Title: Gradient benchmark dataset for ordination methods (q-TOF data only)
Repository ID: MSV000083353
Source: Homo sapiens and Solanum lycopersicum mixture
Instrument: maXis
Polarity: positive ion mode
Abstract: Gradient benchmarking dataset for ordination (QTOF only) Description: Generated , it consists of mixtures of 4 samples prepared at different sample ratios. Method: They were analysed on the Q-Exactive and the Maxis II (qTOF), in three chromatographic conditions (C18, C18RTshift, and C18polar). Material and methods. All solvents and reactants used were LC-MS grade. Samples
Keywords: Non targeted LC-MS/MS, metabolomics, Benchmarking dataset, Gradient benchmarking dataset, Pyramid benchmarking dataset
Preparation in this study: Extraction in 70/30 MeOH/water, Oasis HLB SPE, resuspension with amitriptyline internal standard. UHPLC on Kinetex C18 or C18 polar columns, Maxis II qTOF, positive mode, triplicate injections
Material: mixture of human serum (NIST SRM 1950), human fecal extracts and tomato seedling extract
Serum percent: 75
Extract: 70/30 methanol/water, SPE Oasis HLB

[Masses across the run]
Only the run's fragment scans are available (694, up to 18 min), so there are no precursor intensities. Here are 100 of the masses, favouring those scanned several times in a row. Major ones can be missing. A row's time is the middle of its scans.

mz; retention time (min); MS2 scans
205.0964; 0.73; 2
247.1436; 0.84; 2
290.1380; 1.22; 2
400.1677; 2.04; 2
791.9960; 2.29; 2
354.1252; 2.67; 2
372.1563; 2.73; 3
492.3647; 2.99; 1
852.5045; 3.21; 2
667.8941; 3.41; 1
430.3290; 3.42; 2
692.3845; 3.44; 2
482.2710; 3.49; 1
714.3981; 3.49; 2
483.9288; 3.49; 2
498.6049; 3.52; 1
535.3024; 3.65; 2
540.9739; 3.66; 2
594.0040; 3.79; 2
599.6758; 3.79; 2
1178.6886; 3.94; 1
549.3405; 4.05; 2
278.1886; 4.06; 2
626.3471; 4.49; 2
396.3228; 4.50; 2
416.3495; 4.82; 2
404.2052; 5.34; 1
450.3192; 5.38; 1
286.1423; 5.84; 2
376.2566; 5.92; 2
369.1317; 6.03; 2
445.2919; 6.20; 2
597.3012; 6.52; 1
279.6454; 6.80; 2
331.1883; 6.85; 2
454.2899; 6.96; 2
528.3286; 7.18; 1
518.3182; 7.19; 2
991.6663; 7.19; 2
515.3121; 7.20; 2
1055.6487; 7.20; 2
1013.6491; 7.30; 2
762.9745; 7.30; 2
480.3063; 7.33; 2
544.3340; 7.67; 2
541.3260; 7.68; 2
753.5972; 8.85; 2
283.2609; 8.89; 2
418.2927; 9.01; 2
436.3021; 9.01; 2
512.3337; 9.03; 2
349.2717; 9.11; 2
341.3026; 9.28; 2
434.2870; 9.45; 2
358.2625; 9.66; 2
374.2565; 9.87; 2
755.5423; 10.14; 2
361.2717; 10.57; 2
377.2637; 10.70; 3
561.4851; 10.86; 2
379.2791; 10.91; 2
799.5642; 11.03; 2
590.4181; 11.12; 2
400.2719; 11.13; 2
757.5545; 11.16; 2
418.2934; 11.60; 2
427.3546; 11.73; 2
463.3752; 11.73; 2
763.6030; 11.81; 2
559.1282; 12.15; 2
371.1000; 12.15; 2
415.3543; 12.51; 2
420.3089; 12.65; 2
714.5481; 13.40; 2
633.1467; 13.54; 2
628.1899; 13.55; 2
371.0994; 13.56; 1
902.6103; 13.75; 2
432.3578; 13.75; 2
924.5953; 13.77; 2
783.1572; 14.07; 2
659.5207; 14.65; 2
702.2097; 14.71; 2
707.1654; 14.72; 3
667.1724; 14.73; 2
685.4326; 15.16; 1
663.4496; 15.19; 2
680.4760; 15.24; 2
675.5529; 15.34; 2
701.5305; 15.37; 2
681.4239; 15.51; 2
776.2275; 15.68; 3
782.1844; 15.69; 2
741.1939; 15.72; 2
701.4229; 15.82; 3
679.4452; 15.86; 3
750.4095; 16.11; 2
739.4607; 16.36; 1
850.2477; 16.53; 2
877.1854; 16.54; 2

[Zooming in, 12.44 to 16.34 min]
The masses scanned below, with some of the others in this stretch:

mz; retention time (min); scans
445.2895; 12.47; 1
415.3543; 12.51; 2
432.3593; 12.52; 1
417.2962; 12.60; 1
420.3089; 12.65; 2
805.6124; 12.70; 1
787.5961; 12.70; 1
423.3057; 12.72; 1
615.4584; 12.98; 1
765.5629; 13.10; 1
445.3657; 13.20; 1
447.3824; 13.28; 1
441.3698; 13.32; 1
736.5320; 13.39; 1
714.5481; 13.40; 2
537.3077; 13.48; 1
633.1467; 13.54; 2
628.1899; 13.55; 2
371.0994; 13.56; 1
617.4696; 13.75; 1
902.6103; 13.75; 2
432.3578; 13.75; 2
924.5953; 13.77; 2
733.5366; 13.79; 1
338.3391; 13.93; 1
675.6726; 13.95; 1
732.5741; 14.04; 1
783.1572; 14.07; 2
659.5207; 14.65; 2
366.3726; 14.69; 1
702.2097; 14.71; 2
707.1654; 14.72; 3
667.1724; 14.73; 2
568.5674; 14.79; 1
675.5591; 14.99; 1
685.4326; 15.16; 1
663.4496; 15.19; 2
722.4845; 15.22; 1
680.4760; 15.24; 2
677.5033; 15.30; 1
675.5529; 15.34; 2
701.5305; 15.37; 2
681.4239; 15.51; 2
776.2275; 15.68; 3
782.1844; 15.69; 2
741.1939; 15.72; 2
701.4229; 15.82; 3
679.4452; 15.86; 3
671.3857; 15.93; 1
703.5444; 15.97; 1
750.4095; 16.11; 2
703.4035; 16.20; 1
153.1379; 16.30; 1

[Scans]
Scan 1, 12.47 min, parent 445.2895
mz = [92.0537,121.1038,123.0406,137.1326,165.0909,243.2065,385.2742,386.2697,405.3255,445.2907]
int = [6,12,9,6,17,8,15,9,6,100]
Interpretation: Ion formula probably C25H42NaO5+. A better scan would help confirm this.

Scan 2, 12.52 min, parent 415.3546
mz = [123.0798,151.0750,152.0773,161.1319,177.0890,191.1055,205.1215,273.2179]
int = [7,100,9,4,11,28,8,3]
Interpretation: Ion formula probably C28H47O2+. Estimated probability 0.87. Likely class: Prenol lipids.
Ranked candidates for C28H46O2 [M+H]+:
- CC(C)=CCCC(C)CCCC(C)CCCC1(C)CCc2cc(O)c(C)c(C)c2O1 (25%)
- CC(C)=CCCC(C)CCCC(C)CCCC1(C)CCc2c(C)c(O)cc(C)c2O1 (13%)
- something else (62%)
Peak formulas, by exact mass:
- 123.0798 C8H11O+
- 151.0750 C9H11O2+
- 191.1055 C12H15O2+
- 205.1215 C13H17O2+

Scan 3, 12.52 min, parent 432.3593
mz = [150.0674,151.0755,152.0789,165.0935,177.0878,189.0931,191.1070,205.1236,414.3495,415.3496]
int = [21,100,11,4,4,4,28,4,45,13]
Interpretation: Neutral losses: H2O to 414.3495. Low-mass fragments fit 151.0755 C9H11O2+.

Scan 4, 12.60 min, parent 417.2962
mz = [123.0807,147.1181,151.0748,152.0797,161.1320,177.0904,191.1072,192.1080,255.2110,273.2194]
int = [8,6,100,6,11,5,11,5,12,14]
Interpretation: Low-mass fragments fit 161.1320 C12H17+, 123.0807 C8H11O+.

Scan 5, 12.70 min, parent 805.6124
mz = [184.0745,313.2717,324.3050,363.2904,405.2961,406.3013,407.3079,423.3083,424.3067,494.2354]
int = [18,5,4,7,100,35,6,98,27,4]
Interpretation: Ion formula probably C46H86NaO9+. This ion alone may not settle the call. Estimated probability 0.68.
Peak formulas, by exact mass:
- 405.2961 C23H42NaO4+

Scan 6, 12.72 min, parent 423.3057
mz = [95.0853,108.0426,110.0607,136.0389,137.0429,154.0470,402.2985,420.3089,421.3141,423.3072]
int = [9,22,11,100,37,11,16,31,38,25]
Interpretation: Low-mass fragments fit 95.0853 C7H11+.

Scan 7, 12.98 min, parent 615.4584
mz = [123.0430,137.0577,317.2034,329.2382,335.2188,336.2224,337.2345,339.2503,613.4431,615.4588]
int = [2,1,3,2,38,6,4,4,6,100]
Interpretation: Ion formula probably C36H64NaO6+. Estimated probability 0.56.
Peak formulas, by exact mass:
- 123.0430 C7H7O2+
- 335.2188 C18H32NaO4+
- 337.2345 C18H34NaO4+
- 339.2503 C18H36NaO4+
- 615.4588 precursor

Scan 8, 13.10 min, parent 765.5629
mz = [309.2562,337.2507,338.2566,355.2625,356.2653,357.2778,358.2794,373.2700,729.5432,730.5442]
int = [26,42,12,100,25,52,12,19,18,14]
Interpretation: Ion formula probably C48H77O7+. Estimated probability 0.51.
Ranked candidates for C48H76O7 [M+H]+:
- CC(CCC(=O)OC1CCC2(C)C(CCC3C2CC(O)C2(C)C(C(C)CCC(=O)O)CCC32)C1)C1CCC2C3CCC4CC(O)CCC4(C)C3CC(=O)C12C (16%)
- something else (84%)
Peak formulas, by exact mass:
- 309.2562 C23H33+
- 337.2507 C24H33O+
- 355.2625 C24H35O2+
- 357.2778 C24H37O2+
- 729.5432 C48H73O5+ loss of 2 H2O

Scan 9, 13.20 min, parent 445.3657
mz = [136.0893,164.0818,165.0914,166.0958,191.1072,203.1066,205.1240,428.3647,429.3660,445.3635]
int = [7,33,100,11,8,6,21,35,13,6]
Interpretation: Composition C29H49O3+; not identified further. Estimated probability 0.95. Likely class: Prenol lipids. A better scan would help confirm this.
Peak formulas, by exact mass:
- 165.0914 C10H13O2+
- 191.1072 C12H15O2+
- 203.1066 C13H15O2+
- 428.3647 C29H48O2+•
- 445.3635 precursor

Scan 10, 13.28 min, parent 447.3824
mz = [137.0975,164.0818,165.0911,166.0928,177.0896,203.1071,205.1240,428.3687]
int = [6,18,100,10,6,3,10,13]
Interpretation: Low-mass fragments fit 165.0911 C10H13O2+. Tentative formulas, best first: C29H51O3+ 0.28.

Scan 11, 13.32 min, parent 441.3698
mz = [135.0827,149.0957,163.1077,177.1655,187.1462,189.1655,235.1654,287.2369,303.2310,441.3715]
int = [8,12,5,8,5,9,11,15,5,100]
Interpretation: Composition C30H49O2+; not identified further. A better scan would help confirm this.

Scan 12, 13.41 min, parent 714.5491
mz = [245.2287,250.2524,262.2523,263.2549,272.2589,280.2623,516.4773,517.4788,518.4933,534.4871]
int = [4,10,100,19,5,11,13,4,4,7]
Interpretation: C40H76NO9+; most likely C40H75NO9 as [M+H]+. No structure assigned. Estimated probability 0.99.
Peak formulas, by exact mass:
- 250.2524 C17H32N+
- 262.2523 C18H32N+
- 272.2589 C16H34NO2+
- 280.2623 C18H34NO+
- 516.4773 C34H62NO2+ loss of C6H14O7
- 518.4933 C34H64NO2+ loss of C6H12O7
- 534.4871 C34H64NO3+ loss of C6H12O6

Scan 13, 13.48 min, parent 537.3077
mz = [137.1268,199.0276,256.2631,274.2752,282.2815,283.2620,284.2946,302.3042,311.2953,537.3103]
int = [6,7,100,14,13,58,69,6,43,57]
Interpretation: Ion formula probably C31H47NaO4P+. This ion alone may not settle the call. Some main peaks are unassigned, so the spectrum may be mixed.

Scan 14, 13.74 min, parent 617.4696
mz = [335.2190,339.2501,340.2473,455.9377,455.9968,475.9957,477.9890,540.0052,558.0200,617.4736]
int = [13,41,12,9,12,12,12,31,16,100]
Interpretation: Ion formula probably C36H66NaO6+. A better scan would help confirm this.

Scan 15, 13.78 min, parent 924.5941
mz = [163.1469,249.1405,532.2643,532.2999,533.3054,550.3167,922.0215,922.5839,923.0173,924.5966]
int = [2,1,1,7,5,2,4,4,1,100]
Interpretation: Ion formula probably C50H87NO12P+. A better scan would help confirm this. Estimated probability 0.70.
Ranked candidates for C50H86NO12P [M+H]+:
- PC(DiMe(11,5)/PGE2), CCCCCc1oc(CCCCCCCCCCC(=O)OCC(COP(=O)([O-])OCC[N+](C)(C)C)OC(=O)CCCC=CCC2C(=O)CC(O)C2C=CC(O)CCCCC)c(C)c1C (14%)
- CCCCCC=CCC=CCC=CCC=CCCCCCC(=O)OC(COC(=O)CCCC=CCC1C(O)CC(O)OC1C=CC(O)CCCCC)COP(=O)([O-])OCC[N+](C)(C)C (5%)
- CCCCCC=CCC=CCC=CCC=CCCCCCC(=O)OCC(COP(=O)([O-])OCC[N+](C)(C)C)OC(=O)CCCC=CCC1C(O)CC(O)OC1C=CC(O)CCCCC (3%)
- something else (78%)
Peak formulas, by exact mass:
- 163.1469 C12H19+
- 532.2643 C25H43NO9P+
- 533.3054 C23H50O11P+
- 924.5966 precursor

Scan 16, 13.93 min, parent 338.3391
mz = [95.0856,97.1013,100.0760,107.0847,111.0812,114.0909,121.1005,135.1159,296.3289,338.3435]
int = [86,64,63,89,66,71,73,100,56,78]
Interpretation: Neutral losses: C2H2O to 296.3289. Tentative formulas, best first: C22H44NO+ 0.78. The first would be C22H43NO as [M+H]+. Assuming C22H44NO+: fragments: 135.1159 C10H15+, 121.1005 C9H13+, 114.0909 C6H12NO+, 107.0847 C8H11+, 100.0760 C5H10NO+, 97.1013 C7H13+, 95.0856 C7H11+.

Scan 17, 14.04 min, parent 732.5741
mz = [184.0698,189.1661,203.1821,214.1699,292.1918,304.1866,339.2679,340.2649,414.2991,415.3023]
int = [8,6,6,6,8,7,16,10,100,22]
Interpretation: C44H78NO7+; most likely C44H77NO7 as [M+H]+. No structure assigned. A better scan would help confirm this. Estimated probability 0.81.
Ranked candidates for C44H77NO7 [M+H]+:
- CCCCCCC(O)CCCCCCCCCCC(=O)OC1CCC2(C)C(CCC3C2CC(O)C2(C)C(C(C)CCC(=O)NCC(=O)O)CCC32)C1 (in silico) (13%)
- something else (87%)
Peak formulas, by exact mass:
- 339.2679 C24H35O+
- 414.2991 C26H40NO3+

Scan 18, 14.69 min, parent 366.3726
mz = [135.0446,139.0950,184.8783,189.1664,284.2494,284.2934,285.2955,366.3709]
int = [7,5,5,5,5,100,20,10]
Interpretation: Tentatively N-cyclohexyloctadecanamide, CCCCCCCCCCCCCCCCCC(=O)NC1CCCCC1 or a related isomer (C24H47NO, [M+H]+). A better scan would help confirm this. Estimated probability 0.69.
Peak formulas, by exact mass:
- 284.2934 C18H38NO+ loss of C6H10
- 366.3709 precursor

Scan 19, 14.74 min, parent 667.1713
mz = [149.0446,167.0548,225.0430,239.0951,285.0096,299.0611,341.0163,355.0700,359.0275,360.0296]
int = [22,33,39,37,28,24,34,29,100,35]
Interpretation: Reads as siloxane background ion. Estimated probability 0.95.

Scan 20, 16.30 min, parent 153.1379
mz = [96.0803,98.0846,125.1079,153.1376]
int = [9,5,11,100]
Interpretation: Composition C9H17N2+; not identified further. Estimated probability 1.00. Likely class: Azepanes.
Peak formulas, by exact mass:
- 96.0803 C6H10N+ loss of C3H7N
- 125.1079 C7H13N2+ loss of C2H4
- 153.1376 precursor

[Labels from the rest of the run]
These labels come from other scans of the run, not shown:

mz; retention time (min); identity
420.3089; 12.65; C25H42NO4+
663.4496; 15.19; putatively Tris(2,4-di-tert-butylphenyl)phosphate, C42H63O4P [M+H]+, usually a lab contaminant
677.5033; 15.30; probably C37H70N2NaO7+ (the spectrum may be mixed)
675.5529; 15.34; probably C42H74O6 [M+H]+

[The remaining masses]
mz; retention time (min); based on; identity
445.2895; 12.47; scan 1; tentatively C25H42NaO5+
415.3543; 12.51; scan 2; tentatively C28H47O2+
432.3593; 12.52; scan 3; unknown
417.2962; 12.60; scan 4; unknown
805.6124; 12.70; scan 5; tentatively C46H86NaO9+
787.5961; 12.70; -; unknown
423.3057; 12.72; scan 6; unknown
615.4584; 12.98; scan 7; tentatively C36H64NaO6+
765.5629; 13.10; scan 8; tentatively C48H77O7+
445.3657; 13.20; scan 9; probably C29H49O3+
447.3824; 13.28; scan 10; unknown
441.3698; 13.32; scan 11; probably C30H49O2+
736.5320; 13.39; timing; probably [M+Na]+ of the molecule that gives 714.5481 (C40H75NO9)
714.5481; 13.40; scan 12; probably C40H75NO9 [M+H]+
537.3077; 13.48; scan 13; tentatively C31H47NaO4P+ (the spectrum may be mixed)
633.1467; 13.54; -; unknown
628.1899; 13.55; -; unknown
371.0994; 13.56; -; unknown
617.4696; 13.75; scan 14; tentatively C36H66NaO6+
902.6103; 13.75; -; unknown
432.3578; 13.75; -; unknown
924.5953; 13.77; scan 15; tentatively C50H87NO12P+
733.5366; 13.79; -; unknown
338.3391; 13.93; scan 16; unknown
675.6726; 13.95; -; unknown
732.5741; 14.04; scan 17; probably C44H77NO7 [M+H]+
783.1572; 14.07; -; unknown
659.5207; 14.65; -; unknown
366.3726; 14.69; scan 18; tentatively N-cyclohexyloctadecanamide or an isomer, C24H47NO [M+H]+, usually a lab contaminant
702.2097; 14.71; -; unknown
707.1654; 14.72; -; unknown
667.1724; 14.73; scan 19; probably a siloxane background ion
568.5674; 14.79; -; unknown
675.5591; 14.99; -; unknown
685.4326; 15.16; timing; probably [M+Na]+ of the molecule that gives 663.4496 (putatively Tris(2,4-di-tert-butylphenyl)phosphate), usually a lab contaminant
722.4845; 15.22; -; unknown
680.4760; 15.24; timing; probably [M+NH4]+ of the molecule that gives 663.4496 (putatively Tris(2,4-di-tert-butylphenyl)phosphate), usually a lab contaminant
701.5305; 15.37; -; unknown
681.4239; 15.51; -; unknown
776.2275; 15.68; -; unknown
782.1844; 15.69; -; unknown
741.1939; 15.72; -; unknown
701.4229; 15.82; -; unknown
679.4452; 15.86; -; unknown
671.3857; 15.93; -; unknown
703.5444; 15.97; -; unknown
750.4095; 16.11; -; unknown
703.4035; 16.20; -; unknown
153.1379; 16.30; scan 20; C9H17N2+

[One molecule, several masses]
- At 13.40 min, 2 masses probably come from one molecule, C40H75NO9: 714.5481 [M+H]+ and 736.5320 [M+Na]+.
- At 15.19 min, 3 masses probably come from one molecule, putatively Tris(2,4-di-tert-butylphenyl)phosphate (C42H63O4P), usually a lab contaminant: 663.4496 [M+H]+, 685.4326 [M+Na]+ and 680.4760 [M+NH4]+.